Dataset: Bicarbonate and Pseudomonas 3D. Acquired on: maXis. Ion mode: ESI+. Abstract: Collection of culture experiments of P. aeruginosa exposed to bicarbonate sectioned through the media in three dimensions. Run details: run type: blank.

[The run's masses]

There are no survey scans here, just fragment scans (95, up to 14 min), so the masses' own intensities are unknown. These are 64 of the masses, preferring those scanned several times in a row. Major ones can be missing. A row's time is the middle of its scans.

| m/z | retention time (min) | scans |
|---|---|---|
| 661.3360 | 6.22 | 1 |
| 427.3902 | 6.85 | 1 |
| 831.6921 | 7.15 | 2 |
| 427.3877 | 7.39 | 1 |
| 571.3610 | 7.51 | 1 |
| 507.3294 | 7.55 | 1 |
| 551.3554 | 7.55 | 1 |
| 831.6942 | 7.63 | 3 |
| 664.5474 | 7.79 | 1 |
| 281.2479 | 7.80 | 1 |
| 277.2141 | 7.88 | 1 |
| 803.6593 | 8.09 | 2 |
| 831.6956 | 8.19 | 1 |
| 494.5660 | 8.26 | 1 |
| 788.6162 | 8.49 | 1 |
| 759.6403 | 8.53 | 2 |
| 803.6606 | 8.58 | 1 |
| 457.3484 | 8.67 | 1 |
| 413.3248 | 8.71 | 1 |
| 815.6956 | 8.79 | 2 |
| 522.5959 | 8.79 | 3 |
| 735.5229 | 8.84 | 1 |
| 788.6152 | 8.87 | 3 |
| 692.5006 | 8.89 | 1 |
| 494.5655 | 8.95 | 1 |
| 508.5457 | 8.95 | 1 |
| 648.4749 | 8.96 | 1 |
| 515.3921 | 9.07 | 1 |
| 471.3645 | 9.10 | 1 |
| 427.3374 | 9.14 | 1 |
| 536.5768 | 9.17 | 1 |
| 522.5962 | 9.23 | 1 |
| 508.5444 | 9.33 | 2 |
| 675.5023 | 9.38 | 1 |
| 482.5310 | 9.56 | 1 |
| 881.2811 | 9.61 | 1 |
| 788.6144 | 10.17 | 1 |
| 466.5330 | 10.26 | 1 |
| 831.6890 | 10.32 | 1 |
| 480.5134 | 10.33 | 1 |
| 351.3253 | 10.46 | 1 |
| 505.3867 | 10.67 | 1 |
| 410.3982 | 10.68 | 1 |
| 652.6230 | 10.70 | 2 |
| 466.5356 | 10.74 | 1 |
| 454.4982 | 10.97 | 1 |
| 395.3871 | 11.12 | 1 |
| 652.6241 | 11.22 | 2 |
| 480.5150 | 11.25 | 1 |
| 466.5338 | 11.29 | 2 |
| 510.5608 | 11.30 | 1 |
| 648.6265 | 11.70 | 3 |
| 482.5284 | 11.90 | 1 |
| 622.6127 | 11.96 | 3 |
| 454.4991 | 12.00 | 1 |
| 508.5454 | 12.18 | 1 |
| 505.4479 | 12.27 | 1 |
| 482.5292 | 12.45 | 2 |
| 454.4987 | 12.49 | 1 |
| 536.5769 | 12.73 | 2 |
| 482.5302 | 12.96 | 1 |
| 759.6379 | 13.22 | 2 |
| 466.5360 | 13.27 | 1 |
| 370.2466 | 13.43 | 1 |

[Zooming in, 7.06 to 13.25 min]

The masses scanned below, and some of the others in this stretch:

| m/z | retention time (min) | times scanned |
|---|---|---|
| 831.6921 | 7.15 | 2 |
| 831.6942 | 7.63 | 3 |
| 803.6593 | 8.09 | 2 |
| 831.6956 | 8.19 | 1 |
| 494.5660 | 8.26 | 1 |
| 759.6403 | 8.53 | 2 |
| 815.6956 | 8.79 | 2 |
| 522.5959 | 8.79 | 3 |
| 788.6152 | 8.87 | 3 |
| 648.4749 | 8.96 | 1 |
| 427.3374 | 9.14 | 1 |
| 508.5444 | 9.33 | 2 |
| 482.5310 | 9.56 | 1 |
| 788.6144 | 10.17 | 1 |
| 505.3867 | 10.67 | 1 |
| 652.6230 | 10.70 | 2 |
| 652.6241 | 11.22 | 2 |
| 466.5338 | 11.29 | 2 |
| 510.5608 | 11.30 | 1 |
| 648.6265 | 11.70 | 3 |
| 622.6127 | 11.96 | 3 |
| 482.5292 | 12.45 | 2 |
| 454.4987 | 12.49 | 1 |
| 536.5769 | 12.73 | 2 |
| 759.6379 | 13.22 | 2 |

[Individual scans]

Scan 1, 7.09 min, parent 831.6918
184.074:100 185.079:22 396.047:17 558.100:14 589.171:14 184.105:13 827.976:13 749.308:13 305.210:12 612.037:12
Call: Ion formula probably C47H96N2O7P+. A better scan would help confirm this.

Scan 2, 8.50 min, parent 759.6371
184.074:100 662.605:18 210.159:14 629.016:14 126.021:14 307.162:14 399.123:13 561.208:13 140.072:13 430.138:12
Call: [M+H]+ of SM 38:1;O2, C43H87N2O6P (rule-based lipid annotation).

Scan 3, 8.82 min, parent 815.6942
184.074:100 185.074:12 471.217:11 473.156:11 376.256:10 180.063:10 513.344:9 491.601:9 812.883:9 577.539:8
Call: Tentatively the lipid SM 42:1;O2 (C47H95N2O6P, [M+H]+). A better scan would help confirm this. Confidence 0.68.
Peak formulas, by exact mass: 577.539 C33H74N2O3P+ | 184.074 C5H15NO4P+

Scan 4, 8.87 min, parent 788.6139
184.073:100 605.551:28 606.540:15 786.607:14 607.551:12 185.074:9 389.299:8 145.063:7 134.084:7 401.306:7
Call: [M+H]+ of PC 36:1, C44H86NO8P (rule-based lipid annotation).
Peak formulas, by exact mass: 605.551 C39H73O4+ | 401.306 C26H41O3+ | 184.073 C5H15NO4P+

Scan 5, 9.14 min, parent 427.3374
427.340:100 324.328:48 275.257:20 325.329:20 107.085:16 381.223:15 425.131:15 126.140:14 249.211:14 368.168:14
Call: Low-mass fragments fit 107.085 C8H11+.

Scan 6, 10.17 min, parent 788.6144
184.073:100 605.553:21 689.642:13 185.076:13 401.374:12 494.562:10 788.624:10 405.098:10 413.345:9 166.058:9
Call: Lipid: PC 36:1 (C44H86NO8P, [M+H]+). Sum composition; the individual chains are not resolved.
Peak formulas, by exact mass: 788.624 C44H87NO8P+ (precursor) | 494.562 C34H72N+ | 184.073 C5H15NO4P+

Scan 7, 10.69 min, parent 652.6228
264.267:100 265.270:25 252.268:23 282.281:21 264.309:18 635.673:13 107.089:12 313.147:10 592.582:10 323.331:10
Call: Probably Cer 41:1;O3, C41H81NO4, as [M+H]+. Confidence 0.74.
Peak formulas, by exact mass: 323.331 C22H43O+ | 282.281 C18H36NO+ | 264.267 C18H34N+ | 252.268 C17H34N+

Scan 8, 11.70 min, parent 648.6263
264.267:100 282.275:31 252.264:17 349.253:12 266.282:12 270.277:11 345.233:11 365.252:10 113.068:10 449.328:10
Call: Probably Cer 42:2;O2, C42H81NO3, as [M+H]+. Confidence 0.74.
Peak formulas, by exact mass: 270.277 C17H36NO+ | 266.282 C18H36N+ | 264.267 C18H34N+

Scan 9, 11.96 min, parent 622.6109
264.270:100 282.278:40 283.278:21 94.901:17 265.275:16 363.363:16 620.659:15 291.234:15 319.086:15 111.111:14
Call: [M+H]+ of Cer 18:1;O2/22:0, C40H79NO3 (rule-based lipid annotation). Double-bond positions are not determined.
Peak formulas, by exact mass: 363.363 C25H47O+ | 291.234 C19H31O2+ | 282.278 C18H36NO+ | 264.270 C18H34N+

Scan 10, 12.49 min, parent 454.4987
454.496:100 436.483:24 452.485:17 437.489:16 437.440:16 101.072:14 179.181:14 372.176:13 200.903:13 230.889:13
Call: Ion formula probably C30H64NO+. Some main peaks are unassigned, so the spectrum may be mixed.

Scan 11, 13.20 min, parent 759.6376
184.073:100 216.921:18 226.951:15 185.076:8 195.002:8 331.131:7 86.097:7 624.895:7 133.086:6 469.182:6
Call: Fragments are those of a sphingomyelin. Mass fits SM 38:1;O2, C43H87N2O6P, as [M+H]+. Sum composition; the individual chains are not resolved.
Peak formulas, by exact mass: 184.073 C5H15NO4P+ | 86.097 C5H12N+

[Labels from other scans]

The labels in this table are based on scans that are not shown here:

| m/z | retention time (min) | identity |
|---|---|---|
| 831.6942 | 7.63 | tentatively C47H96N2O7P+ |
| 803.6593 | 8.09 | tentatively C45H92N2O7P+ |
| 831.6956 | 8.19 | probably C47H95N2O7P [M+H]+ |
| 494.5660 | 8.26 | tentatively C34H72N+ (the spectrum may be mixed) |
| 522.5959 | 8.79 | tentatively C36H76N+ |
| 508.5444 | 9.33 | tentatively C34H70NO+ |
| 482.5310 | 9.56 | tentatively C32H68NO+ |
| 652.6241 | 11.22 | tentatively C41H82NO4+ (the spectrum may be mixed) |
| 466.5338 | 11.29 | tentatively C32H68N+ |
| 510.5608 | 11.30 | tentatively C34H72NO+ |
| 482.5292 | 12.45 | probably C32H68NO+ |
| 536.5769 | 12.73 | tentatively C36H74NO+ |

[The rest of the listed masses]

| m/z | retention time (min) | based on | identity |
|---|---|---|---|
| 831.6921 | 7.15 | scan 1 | tentatively C47H96N2O7P+ |
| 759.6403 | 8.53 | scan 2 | SM 38:1;O2, C43H87N2O6P [M+H]+ |
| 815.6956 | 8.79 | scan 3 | tentatively SM 42:1;O2, C47H95N2O6P [M+H]+ |
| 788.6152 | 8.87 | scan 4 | PC 36:1, C44H86NO8P [M+H]+ |
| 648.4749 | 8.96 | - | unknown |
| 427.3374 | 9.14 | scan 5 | unknown |
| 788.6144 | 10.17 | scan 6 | PC 36:1, C44H86NO8P [M+H]+ |
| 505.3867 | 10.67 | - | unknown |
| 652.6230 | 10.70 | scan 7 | likely Cer 41:1;O3, C41H81NO4 [M+H]+ |
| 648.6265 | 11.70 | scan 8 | likely Cer 42:2;O2, C42H81NO3 [M+H]+ |
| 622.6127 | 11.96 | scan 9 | Cer 18:1;O2/22:0, C40H79NO3 [M+H]+ |
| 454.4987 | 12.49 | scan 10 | tentatively C30H64NO+ (the spectrum may be mixed) |
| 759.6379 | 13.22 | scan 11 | SM 38:1;O2, C43H87N2O6P [M+H]+ |